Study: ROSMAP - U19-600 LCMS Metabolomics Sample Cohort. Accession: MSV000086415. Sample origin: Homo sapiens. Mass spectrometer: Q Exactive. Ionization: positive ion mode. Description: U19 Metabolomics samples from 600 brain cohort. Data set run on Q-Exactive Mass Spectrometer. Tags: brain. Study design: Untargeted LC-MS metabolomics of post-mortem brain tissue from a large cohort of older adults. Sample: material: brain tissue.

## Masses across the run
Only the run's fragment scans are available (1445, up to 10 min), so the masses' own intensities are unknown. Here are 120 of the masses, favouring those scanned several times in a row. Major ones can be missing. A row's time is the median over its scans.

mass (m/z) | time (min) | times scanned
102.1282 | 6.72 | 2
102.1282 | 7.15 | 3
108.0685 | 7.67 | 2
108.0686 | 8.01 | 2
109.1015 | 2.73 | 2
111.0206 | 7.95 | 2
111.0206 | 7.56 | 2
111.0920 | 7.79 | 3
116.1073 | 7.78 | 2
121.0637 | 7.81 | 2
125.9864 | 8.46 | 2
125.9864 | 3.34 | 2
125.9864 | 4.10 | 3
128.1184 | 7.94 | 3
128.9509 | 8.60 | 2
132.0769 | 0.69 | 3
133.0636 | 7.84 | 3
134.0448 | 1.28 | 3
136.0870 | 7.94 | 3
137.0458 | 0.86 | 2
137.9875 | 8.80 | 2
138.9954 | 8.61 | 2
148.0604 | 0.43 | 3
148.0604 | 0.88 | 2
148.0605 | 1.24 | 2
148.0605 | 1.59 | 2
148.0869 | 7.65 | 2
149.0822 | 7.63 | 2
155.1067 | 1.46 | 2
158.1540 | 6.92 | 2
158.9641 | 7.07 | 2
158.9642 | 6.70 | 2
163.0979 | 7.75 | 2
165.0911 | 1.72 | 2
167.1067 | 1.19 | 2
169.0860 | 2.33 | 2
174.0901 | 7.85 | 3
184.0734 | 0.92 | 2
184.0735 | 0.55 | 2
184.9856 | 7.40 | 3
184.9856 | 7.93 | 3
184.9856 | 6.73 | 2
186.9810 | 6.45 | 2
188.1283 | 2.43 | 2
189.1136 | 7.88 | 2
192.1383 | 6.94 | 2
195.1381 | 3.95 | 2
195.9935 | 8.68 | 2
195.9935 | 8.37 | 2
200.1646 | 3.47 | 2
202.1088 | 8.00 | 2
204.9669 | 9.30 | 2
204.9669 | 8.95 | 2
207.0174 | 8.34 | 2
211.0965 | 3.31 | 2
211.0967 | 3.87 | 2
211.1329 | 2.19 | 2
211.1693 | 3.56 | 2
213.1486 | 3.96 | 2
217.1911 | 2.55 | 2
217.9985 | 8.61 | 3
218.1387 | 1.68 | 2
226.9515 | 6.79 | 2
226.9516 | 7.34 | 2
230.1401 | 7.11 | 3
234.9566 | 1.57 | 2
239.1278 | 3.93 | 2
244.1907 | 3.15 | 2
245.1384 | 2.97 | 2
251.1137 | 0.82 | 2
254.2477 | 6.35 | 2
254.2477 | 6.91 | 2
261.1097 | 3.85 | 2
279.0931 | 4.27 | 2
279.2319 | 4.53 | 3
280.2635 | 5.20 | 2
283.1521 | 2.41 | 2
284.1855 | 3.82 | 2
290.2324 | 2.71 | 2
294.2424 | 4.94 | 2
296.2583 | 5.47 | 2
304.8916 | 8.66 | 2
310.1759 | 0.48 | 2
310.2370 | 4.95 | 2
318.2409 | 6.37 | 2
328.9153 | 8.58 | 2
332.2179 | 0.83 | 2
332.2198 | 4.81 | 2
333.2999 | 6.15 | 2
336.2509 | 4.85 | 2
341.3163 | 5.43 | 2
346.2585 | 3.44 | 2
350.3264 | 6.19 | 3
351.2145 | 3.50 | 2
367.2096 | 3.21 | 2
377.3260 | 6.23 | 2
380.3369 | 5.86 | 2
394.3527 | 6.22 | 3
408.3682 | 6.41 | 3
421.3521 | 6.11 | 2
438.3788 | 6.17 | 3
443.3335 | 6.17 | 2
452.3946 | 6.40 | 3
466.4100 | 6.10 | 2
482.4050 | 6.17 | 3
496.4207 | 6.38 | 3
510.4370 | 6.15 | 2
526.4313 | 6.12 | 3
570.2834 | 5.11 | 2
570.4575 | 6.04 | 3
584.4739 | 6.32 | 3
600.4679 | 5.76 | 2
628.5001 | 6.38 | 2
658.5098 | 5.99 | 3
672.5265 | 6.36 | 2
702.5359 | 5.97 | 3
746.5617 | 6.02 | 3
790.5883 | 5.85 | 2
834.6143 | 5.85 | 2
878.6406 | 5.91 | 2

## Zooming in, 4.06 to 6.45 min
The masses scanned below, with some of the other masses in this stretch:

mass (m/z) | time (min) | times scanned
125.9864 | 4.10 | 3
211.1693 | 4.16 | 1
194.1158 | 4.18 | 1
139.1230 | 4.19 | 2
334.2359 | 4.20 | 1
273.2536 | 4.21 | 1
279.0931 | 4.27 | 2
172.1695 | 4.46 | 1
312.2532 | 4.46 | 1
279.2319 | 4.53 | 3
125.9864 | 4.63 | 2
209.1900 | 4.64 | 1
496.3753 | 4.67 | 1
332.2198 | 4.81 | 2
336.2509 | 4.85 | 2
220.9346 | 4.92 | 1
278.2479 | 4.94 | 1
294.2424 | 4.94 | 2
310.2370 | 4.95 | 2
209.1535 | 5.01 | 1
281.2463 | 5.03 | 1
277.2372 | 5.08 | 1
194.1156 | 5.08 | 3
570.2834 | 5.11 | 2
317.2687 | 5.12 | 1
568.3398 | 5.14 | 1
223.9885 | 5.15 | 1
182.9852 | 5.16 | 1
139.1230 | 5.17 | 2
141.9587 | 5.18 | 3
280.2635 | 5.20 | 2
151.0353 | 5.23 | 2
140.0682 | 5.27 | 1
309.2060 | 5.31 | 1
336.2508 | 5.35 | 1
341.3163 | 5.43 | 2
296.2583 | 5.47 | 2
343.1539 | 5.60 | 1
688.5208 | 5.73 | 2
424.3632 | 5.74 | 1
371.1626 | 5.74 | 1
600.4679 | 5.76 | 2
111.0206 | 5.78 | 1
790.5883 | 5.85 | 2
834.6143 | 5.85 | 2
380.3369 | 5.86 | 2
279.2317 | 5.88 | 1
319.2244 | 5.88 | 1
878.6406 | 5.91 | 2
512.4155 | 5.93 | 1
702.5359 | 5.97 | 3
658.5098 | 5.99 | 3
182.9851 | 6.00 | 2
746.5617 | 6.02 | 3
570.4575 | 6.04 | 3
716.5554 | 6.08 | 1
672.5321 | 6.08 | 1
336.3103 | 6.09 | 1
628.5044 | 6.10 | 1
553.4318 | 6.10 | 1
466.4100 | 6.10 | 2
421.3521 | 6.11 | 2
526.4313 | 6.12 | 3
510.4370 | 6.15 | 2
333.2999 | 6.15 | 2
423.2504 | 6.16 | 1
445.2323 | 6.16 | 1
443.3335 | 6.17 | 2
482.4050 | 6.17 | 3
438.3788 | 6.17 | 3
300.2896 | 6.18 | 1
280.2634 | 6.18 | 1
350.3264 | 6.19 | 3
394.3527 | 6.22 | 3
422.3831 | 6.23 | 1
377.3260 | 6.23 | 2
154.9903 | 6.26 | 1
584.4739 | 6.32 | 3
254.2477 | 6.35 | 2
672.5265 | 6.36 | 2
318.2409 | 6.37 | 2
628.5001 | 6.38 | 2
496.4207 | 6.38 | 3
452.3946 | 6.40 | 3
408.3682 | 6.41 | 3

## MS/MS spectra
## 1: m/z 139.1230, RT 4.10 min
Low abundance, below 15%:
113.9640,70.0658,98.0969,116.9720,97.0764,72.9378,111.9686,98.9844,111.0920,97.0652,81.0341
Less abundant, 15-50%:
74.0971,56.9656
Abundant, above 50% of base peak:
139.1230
Ion formula probably C8H15N2+. This spectrum alone may not be enough to confirm it.
Peaks:
  139.1230 C8H15N2+ (precursor)
  111.0920 C6H11N2+
  98.0969 C6H12N+
  97.0764 C5H9N2+
  74.0971 C4H12N+
  70.0658 C4H8N+

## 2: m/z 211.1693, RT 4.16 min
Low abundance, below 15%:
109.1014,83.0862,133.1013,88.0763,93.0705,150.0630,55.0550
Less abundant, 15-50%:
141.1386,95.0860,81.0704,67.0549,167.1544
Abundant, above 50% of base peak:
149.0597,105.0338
C13H23O2+; most likely C13H22O2 as [M+H]+. No structure assigned.

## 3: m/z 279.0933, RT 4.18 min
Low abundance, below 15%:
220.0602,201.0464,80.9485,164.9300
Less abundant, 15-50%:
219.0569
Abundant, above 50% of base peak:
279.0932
Ion formula probably C18H16OP+.

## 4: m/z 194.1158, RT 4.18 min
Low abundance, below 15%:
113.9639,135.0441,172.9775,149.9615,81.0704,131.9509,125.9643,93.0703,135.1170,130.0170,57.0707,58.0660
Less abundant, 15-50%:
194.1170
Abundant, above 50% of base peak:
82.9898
Likely inorganic or metal-containing ion. This scan alone may not settle the call.

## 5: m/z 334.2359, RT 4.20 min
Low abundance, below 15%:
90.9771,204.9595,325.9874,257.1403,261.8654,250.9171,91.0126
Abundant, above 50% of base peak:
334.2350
Ion formula probably C18H33NNaO3+. This scan alone may not settle the call.

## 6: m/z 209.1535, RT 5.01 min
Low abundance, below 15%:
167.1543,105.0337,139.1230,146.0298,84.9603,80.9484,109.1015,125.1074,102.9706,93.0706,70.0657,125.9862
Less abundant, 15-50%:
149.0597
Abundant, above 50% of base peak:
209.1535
The ion is C13H21O2+. This scan alone may not settle the call.

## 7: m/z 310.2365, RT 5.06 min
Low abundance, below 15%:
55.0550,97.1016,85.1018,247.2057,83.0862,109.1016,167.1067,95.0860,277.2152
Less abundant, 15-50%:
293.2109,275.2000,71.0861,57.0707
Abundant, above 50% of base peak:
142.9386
Ion formula probably C18H32NO3+. This scan alone may not settle the call.

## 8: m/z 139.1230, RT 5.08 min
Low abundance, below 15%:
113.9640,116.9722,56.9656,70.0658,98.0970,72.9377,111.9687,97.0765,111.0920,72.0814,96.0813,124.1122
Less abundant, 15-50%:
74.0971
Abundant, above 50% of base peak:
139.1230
Ion formula probably C8H15N2+. This spectrum alone may not be enough to confirm it.
Possible structures for C8H14N2 [M+H]+ (probability):
  5-methyl-6-propyl-2,3-dihydropyrazine, CCCC1=NCCN=C1C: 17%
  not listed: 83%
Peaks:
  139.1230 C8H15N2+ (precursor)
  111.0920 C6H11N2+
  98.0970 C6H12N+
  97.0765 C5H9N2+
  96.0813 C6H10N+
  74.0971 C4H12N+
  72.0814 C4H10N+
  70.0658 C4H8N+

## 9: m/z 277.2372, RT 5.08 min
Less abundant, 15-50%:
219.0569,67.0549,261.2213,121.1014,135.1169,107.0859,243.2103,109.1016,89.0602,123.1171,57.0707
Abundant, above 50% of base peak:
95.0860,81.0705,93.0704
Level 3: related to MG 18:3, with -C6H4 (-76.0313 Da). That gives C15H32O4 ([M+H]+). The link is tentative.
Peaks:
  135.1169 C10H15+
  123.1171 C9H15+
  121.1014 C9H13+
  109.1016 C8H13+
  107.0859 C8H11+
  95.0860 C7H11+
  93.0704 C7H9+
  81.0705 C6H9+
  67.0549 C5H7+
  57.0707 C4H9+

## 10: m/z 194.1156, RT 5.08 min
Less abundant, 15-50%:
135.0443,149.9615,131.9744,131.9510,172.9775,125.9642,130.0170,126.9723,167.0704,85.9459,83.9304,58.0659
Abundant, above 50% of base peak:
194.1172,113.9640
Likely inorganic or metal-containing ion. This scan alone may not settle the call.

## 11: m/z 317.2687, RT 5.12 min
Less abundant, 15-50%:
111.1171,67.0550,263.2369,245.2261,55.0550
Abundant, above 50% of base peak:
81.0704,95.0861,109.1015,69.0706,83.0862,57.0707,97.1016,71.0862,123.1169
The ion is C18H37O4+.
Peaks:
  263.2369 C18H31O+
  245.2261 C18H29+
  123.1169 C9H15+
  111.1171 C8H15+
  109.1015 C8H13+
  97.1016 C7H13+
  95.0861 C7H11+
  83.0862 C6H11+
  81.0704 C6H9+
  71.0862 C5H11+
  69.0706 C5H9+
  67.0550 C5H7+
  57.0707 C4H9+
  55.0550 C4H7+

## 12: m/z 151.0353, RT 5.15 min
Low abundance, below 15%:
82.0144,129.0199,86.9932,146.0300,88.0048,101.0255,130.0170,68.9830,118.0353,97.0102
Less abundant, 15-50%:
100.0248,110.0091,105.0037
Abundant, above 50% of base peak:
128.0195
Likely magnesium adduct ion: MgC5H7N2O2+.

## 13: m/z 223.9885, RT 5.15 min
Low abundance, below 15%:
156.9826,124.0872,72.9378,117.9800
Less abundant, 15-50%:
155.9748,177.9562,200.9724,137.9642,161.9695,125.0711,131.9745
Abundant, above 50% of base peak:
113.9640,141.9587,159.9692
Likely inorganic or metal-containing ion.

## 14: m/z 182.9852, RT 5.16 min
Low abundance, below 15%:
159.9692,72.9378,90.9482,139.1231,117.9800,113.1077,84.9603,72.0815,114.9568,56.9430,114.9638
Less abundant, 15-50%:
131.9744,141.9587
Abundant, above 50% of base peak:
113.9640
Likely inorganic or metal-containing ion.

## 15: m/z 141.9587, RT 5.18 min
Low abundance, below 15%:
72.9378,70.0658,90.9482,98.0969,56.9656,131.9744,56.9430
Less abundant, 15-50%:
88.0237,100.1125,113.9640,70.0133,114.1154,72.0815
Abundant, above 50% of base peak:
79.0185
Likely iron adduct ion: FeC3H4NO2+. This scan alone may not settle the call.

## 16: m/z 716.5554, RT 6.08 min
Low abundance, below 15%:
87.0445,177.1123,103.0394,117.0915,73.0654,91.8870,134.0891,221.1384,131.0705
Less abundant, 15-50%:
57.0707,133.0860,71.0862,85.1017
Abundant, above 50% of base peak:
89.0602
Fragments with one fitting formula: 133.0860 C6H13O3+, 117.0915 C6H13O2+, 103.0394 C4H7O3+, 89.0602 C4H9O2+, 87.0445 C4H7O2+, 85.1017 C6H13+, 73.0654 C4H9O+. Often a marker: 133.0860 (polyethylene glycol unit), 89.0602 (polyethylene glycol unit); isomers are possible.

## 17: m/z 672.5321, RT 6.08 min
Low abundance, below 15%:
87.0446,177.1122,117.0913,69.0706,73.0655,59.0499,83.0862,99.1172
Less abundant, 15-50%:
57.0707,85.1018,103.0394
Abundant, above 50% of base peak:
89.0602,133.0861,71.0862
Fragments with one fitting formula: 133.0861 C6H13O3+, 117.0913 C6H13O2+, 103.0394 C4H7O3+, 89.0602 C4H9O2+, 87.0446 C4H7O2+, 85.1018 C6H13+. Often a marker: 133.0861 (polyethylene glycol unit), 89.0602 (polyethylene glycol unit); isomers are possible.

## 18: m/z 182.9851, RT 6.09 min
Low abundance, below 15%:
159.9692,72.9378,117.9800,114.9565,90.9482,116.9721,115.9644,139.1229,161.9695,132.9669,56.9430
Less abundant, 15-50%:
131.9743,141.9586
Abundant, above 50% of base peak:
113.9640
Likely inorganic or metal-containing ion.

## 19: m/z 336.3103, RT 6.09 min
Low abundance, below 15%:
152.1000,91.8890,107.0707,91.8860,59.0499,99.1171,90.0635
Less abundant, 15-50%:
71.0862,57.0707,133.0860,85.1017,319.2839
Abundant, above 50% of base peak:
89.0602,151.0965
Likely Triethylene Glycol Monododecyl Ether, CCCCCCCCCCCCOCCOCCOCCO or a close isomer (C18H38O4, [M+NH4]+).
Peaks:
  151.0965 C6H15O4+
  107.0707 C4H11O3+
  85.1017 C6H13+
  71.0862 C5H11+
  59.0499 C3H7O+
  57.0707 C4H9+

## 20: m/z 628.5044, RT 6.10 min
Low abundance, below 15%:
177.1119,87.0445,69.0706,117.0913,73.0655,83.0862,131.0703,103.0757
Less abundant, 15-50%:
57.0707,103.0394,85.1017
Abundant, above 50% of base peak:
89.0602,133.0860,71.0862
Fragments with one fitting formula: 133.0860 C6H13O3+, 117.0913 C6H13O2+, 103.0394 C4H7O3+, 89.0602 C4H9O2+, 87.0445 C4H7O2+, 85.1017 C6H13+. Often a marker: 133.0860 (polyethylene glycol unit), 89.0602 (polyethylene glycol unit); isomers are possible.

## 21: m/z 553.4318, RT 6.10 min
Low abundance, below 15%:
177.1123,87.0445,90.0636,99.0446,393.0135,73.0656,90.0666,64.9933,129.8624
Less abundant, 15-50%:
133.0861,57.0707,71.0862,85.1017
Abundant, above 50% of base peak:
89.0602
C29H61O9+; most likely C29H60O9 as [M+H]+. No structure assigned.
Possible structures for C29H60O9 [M+H]+ (probability):
  CCCCCCCCCCCCCOCCOCCOCCOCCOCCOCCOCCOCCO: 27%
  CCCCCCC(C)CCCCCOCCOCCOCCOCCOCCOCCOCCOCCO (in silico): 3%
  not listed: 70%
Peaks:
  177.1123 C8H17O4+
  133.0861 C6H13O3+
  99.0446 C5H7O2+
  89.0602 C4H9O2+
  87.0445 C4H7O2+
  85.1017 C6H13+
  73.0656 C4H9O+
  71.0862 C5H11+
  57.0707 C4H9+

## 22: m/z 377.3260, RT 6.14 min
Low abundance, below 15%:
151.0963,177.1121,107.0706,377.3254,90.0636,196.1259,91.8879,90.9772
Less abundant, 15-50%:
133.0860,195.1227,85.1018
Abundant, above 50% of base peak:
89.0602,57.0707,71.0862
[M+H]+ of C21H44O5; a weak lead is 2-[2-[2-(2-tridecoxyethoxy)ethoxy]ethoxy]ethanol, CCCCCCCCCCCCCOCCOCCOCCOCCO or something close to it. Likely class: Organooxygen compounds.
Peaks:
  377.3254 C21H45O5+ (precursor)
  195.1227 C8H19O5+
  151.0963 C6H15O4+
  107.0706 C4H11O3+
  85.1018 C6H13+
  71.0862 C5H11+
  57.0707 C4H9+

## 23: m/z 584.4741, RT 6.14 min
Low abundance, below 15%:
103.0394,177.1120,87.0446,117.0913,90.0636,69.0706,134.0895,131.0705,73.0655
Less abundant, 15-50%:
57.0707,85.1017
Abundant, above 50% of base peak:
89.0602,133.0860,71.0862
[M+NH4]+ of C30H62O9; a weak lead is CCCCCCCCCCCCCCOCCOCCOCCOCCOCCOCCOCCOCCO or something close to it.
Peaks:
  177.1120 C8H17O4+
  133.0860 C6H13O3+
  131.0705 C6H11O3+
  117.0913 C6H13O2+
  103.0394 C4H7O3+
  89.0602 C4H9O2+
  87.0446 C4H7O2+
  85.1017 C6H13+
  73.0655 C4H9O+
  71.0862 C5H11+
  69.0706 C5H9+
  57.0707 C4H9+

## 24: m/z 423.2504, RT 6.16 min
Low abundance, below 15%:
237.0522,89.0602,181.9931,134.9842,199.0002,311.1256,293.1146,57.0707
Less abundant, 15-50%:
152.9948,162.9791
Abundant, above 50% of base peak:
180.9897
[M+H]+ of C20H39O7P; best candidate, uncertain: dibutyl 2-dibutoxyphosphorylbutanedioate, CCCCOC(=O)CC(C(=O)OCCCC)P(=O)(OCCCC)OCCCC.
Possible structures for C20H39O7P [M+H]+ (probability):
  dibutyl 2-dibutoxyphosphorylbutanedioate, CCCCOC(=O)CC(C(=O)OCCCC)P(=O)(OCCCC)OCCCC: 63%
  not listed: 37%
Peaks:
  237.0522 C8H14O6P+
  180.9897 C4H6O6P+
  162.9791 C4H4O5P+
  152.9948 C3H6O5P+
  89.0602 C4H9O2+

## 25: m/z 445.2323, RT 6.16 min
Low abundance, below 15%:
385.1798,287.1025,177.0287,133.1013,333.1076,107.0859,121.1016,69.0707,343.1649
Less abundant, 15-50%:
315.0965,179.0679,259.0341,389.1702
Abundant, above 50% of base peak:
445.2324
Appears at about the same time as scan 24, and the two masses fit one molecule, C20H39O7P, as [M+H]+ there and [M+Na]+ here. The ion is then C20H39NaO7P+.
Possible structures for C20H39O7P [M+Na]+ (probability):
  dibutyl 2-dibutoxyphosphorylbutanedioate, CCCCOC(=O)CC(C(=O)OCCCC)P(=O)(OCCCC)OCCCC: 48%
  CC(C)COC(=O)CC(C(=O)OCC(C)C)P(=O)(OCC(C)C)OCC(C)C (in silico): 4%
  not listed: 48%
Peaks:
  445.2324 C20H39NaO7P+ (precursor)
  389.1702 C16H31NaO7P+
  343.1649 C15H29NaO5P+
  333.1076 C12H23NaO7P+
  287.1025 C11H21NaO5P+
  259.0341 C8H13NaO6P+
  179.0679 C8H12NaO3+
  177.0287 C4H11NaO4P+
  133.1013 C10H13+
  121.1016 C9H13+
  107.0859 C8H11+
  69.0707 C5H9+

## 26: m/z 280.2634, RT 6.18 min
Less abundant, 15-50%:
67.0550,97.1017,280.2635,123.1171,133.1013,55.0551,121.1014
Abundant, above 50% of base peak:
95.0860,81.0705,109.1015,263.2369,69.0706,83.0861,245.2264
A weak lead: FA 18:2 amide, C18H33NO, [M+H]+.
Peaks:
  280.2635 C18H34NO+ (precursor)
  263.2369 C18H31O+
  245.2264 C18H29+
  133.1013 C10H13+
  123.1171 C9H15+
  121.1014 C9H13+
  109.1015 C8H13+
  97.1017 C7H13+
  95.0860 C7H11+
  83.0861 C6H11+
  81.0705 C6H9+
  69.0706 C5H9+
  67.0550 C5H7+
  55.0551 C4H7+

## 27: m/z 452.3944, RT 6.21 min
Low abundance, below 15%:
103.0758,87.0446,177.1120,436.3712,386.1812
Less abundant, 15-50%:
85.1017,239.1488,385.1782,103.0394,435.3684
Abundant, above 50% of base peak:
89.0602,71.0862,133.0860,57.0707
[M+NH4]+ of C24H50O6; a weak lead is CCCCCCCCCCCCCCOCCOCCOCCOCCOCCO or something close to it.
Peaks:
  435.3684 C24H51O6+
  239.1488 C10H23O6+
  103.0758 C5H11O2+
  103.0394 C4H7O3+
  87.0446 C4H7O2+
  85.1017 C6H13+
  71.0862 C5H11+
  57.0707 C4H9+

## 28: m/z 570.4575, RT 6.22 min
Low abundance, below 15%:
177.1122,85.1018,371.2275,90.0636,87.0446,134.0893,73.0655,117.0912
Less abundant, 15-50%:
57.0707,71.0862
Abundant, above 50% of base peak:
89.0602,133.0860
Appears at about the same time as scan 21, and the two masses fit one molecule, C29H60O9, as [M+H]+ there and [M+NH4]+ here. [M+NH4]+ of C29H60O9; a weak lead is CCCCCCCCCCCCCOCCOCCOCCOCCOCCOCCOCCOCCO or something close to it. Likely class: Organooxygen compounds.
Possible structures for C29H60O9 [M+NH4]+ (probability):
  CCCCCCCCCCCCCOCCOCCOCCOCCOCCOCCOCCOCCO: 41%
  CC(C)CCCCCCCCCCOCCOCCOCCOCCOCCOCCOCCOCCO: 10%
  not listed: 49%
Peaks:
  371.2275 C16H35O9+
  177.1122 C8H17O4+
  133.0860 C6H13O3+
  89.0602 C4H9O2+
  87.0446 C4H7O2+
  85.1018 C6H13+
  71.0862 C5H11+
  57.0707 C4H9+

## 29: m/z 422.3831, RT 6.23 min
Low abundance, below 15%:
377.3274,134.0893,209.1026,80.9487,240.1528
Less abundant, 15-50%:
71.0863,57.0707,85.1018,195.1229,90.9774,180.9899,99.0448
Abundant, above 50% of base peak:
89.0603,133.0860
[M+NH4]+ of C23H48O5; a weak lead is 2-[2-[2-(2-pentadecoxyethoxy)ethoxy]ethoxy]ethanol, CCCCCCCCCCCCCCCOCCOCCOCCOCCO or something close to it.
Peaks:
  377.3274 C21H45O5+
  195.1229 C8H19O5+
  99.0448 C5H7O2+
  85.1018 C6H13+
  71.0863 C5H11+
  57.0707 C4H9+

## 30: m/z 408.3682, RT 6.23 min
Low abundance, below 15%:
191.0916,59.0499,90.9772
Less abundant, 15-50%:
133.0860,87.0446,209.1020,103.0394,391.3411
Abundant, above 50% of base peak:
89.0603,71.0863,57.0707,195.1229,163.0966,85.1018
[M+NH4]+ of C22H46O5; a weak lead is 2-[2-[2-(2-tetradecoxyethoxy)ethoxy]ethoxy]ethanol, CCCCCCCCCCCCCCOCCOCCOCCOCCO or something close to it.
Possible structures for C22H46O5 [M+NH4]+ (probability):
  2-[2-[2-(2-tetradecoxyethoxy)ethoxy]ethoxy]ethanol, CCCCCCCCCCCCCCOCCOCCOCCOCCO: 20%
  not listed: 80%
Peaks:
  195.1229 C8H19O5+
  163.0966 C7H15O4+
  103.0394 C4H7O3+
  87.0446 C4H7O2+
  85.1018 C6H13+
  71.0863 C5H11+
  59.0499 C3H7O+
  57.0707 C4H9+

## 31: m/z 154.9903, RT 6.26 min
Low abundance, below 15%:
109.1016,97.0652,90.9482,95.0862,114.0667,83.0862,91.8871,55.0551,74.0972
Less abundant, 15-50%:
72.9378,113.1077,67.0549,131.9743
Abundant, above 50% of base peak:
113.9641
Likely iron adduct ion: FeC4H7N2O+.

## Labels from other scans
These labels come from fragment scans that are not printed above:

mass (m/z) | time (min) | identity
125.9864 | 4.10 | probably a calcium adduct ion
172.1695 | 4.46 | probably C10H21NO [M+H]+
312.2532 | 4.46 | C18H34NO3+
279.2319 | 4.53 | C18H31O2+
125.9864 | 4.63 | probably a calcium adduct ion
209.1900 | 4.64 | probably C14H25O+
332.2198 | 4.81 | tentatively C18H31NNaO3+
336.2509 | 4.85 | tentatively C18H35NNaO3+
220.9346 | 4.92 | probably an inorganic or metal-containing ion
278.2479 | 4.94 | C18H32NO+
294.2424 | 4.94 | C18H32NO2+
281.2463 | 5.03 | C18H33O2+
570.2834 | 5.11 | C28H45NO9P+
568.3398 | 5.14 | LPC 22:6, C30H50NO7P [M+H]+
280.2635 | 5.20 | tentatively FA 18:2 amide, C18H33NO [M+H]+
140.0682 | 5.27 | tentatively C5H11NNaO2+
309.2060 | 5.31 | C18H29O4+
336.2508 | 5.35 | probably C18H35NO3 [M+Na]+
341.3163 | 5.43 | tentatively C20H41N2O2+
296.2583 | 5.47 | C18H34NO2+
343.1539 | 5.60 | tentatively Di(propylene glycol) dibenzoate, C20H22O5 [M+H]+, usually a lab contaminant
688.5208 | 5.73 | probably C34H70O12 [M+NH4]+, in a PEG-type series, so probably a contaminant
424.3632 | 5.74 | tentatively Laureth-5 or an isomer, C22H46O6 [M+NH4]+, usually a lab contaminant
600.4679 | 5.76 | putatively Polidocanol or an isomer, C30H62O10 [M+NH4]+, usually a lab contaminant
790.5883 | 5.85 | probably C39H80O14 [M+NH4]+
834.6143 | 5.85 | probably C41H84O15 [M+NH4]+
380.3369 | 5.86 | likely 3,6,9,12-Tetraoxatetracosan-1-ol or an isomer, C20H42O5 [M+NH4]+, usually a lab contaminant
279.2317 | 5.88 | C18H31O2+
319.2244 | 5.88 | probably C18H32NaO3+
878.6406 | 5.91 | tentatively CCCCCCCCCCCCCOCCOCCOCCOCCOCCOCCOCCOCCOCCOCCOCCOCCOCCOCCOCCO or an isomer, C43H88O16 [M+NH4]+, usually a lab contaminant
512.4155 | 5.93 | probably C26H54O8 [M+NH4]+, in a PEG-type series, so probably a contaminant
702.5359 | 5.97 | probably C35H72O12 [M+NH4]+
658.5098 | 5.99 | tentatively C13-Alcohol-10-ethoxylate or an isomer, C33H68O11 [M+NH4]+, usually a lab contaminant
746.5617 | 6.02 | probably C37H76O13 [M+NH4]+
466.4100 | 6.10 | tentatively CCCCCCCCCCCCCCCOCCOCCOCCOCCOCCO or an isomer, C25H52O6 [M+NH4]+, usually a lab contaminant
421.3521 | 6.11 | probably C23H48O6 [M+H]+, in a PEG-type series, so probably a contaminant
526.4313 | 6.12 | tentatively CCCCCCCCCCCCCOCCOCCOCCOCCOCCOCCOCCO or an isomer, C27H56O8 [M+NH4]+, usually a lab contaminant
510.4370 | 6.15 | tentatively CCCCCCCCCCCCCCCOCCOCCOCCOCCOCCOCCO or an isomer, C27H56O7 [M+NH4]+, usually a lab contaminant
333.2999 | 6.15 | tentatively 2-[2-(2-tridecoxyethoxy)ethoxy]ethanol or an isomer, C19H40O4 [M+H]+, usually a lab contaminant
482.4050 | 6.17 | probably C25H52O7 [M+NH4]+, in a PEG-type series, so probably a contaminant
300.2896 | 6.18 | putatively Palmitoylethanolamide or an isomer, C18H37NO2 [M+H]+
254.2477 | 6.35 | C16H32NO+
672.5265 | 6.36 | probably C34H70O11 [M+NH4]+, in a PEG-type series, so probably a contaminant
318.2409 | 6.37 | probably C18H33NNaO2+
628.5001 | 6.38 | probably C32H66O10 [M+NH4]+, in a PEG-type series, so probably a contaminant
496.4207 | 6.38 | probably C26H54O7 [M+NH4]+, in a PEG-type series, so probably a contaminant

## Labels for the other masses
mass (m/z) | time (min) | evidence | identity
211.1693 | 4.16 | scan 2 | probably C13H22O2 [M+H]+
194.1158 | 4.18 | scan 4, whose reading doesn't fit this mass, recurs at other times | unknown (perhaps background, or a peak's tail)
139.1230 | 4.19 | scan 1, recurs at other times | tentatively C8H15N2+ (perhaps background, or a peak's tail)
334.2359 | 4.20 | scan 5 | tentatively C18H33NNaO3+
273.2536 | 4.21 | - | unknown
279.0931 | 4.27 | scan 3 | tentatively C18H16OP+
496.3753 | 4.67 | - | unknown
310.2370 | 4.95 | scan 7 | tentatively C18H32NO3+
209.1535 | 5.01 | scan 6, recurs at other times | probably C13H21O2+ (perhaps background, or a peak's tail)
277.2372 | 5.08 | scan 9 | probably C15H32O4 [M+H]+
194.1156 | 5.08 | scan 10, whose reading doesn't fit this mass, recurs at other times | unknown (perhaps background, or a peak's tail)
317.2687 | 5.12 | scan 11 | C18H37O4+
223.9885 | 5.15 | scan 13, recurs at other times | probably an inorganic or metal-containing ion (perhaps background, or a peak's tail)
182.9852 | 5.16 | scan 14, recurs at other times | probably an inorganic or metal-containing ion (perhaps background, or a peak's tail)
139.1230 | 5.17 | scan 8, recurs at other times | tentatively C8H15N2+ (perhaps background, or a peak's tail)
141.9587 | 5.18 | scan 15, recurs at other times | probably an iron adduct ion (perhaps background, or a peak's tail)
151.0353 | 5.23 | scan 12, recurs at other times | probably a magnesium adduct ion (perhaps background, or a peak's tail)
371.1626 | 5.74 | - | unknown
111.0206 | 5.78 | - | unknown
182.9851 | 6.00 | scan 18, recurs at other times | probably an inorganic or metal-containing ion (perhaps background, or a peak's tail)
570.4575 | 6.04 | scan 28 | tentatively CCCCCCCCCCCCCOCCOCCOCCOCCOCCOCCOCCOCCO or an isomer, C29H60O9 [M+NH4]+, usually a lab contaminant
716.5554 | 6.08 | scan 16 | unknown
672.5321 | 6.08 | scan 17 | unknown
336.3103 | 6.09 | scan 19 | likely Triethylene Glycol Monododecyl Ether or an isomer, C18H38O4 [M+NH4]+, usually a lab contaminant
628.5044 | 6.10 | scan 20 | unknown
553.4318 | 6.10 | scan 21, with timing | probably [M+H]+ of the molecule that gives 570.4575 (tentatively CCCCCCCCCCCCCOCCOCCOCCOCCOCCOCCOCCOCCO or an isomer), usually a lab contaminant
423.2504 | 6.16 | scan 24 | tentatively dibutyl 2-dibutoxyphosphorylbutanedioate, C20H39O7P [M+H]+, usually a lab contaminant
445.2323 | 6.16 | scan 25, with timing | probably [M+Na]+ of the molecule that gives 423.2504 (tentatively dibutyl 2-dibutoxyphosphorylbutanedioate), usually a lab contaminant
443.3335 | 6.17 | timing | probably [M+Na]+ of the molecule that gives 421.3521 (C23H48O6), in a PEG-type series, so probably a contaminant
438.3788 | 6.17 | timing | probably [M+NH4]+ of the molecule that gives 421.3521 (C23H48O6), in a PEG-type series, so probably a contaminant
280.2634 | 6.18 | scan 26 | tentatively FA 18:2 amide, C18H33NO [M+H]+
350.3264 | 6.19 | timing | probably [M+NH4]+ of the molecule that gives 333.2999 (tentatively 2-[2-(2-tridecoxyethoxy)ethoxy]ethanol or an isomer), usually a lab contaminant
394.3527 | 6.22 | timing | probably [M+NH4]+ of the molecule that gives 377.3260 (C21H44O5), usually a lab contaminant
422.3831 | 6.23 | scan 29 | tentatively 2-[2-[2-(2-pentadecoxyethoxy)ethoxy]ethoxy]ethanol or an isomer, C23H48O5 [M+NH4]+, usually a lab contaminant
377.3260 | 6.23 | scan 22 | tentatively 2-[2-[2-(2-tridecoxyethoxy)ethoxy]ethoxy]ethanol or an isomer, C21H44O5 [M+H]+, usually a lab contaminant
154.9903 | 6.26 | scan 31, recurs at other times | probably an iron adduct ion (perhaps background, or a peak's tail)
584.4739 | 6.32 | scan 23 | tentatively CCCCCCCCCCCCCCOCCOCCOCCOCCOCCOCCOCCOCCO or an isomer, C30H62O9 [M+NH4]+, usually a lab contaminant
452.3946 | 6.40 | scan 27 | tentatively CCCCCCCCCCCCCCOCCOCCOCCOCCOCCO or an isomer, C24H50O6 [M+NH4]+, usually a lab contaminant
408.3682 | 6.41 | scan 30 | tentatively 2-[2-[2-(2-tetradecoxyethoxy)ethoxy]ethoxy]ethanol or an isomer, C22H46O5 [M+NH4]+, usually a lab contaminant

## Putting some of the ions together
- At 6.04 min, 2 masses probably come from one molecule, tentatively CCCCCCCCCCCCCOCCOCCOCCOCCOCCOCCOCCOCCO or an isomer (C29H60O9), usually a lab contaminant: 570.4575 [M+NH4]+ and 553.4318 [M+H]+.
- At 6.11 min, 3 masses probably come from one molecule, C23H48O6, in a PEG-type series, so probably a contaminant: 421.3521 [M+H]+, 443.3335 [M+Na]+ and 438.3788 [M+NH4]+.
- At 6.15 min, 2 masses probably come from one molecule, tentatively 2-[2-(2-tridecoxyethoxy)ethoxy]ethanol or an isomer (C19H40O4), usually a lab contaminant: 333.2999 [M+H]+ and 350.3264 [M+NH4]+.
- At 6.16 min, 2 masses probably come from one molecule, tentatively dibutyl 2-dibutoxyphosphorylbutanedioate (C20H39O7P), usually a lab contaminant: 423.2504 [M+H]+ and 445.2323 [M+Na]+.
- At 6.23 min, 2 masses probably come from one molecule, tentatively 2-[2-[2-(2-tridecoxyethoxy)ethoxy]ethoxy]ethanol or an isomer (C21H44O5), usually a lab contaminant: 377.3260 [M+H]+ and 394.3527 [M+NH4]+.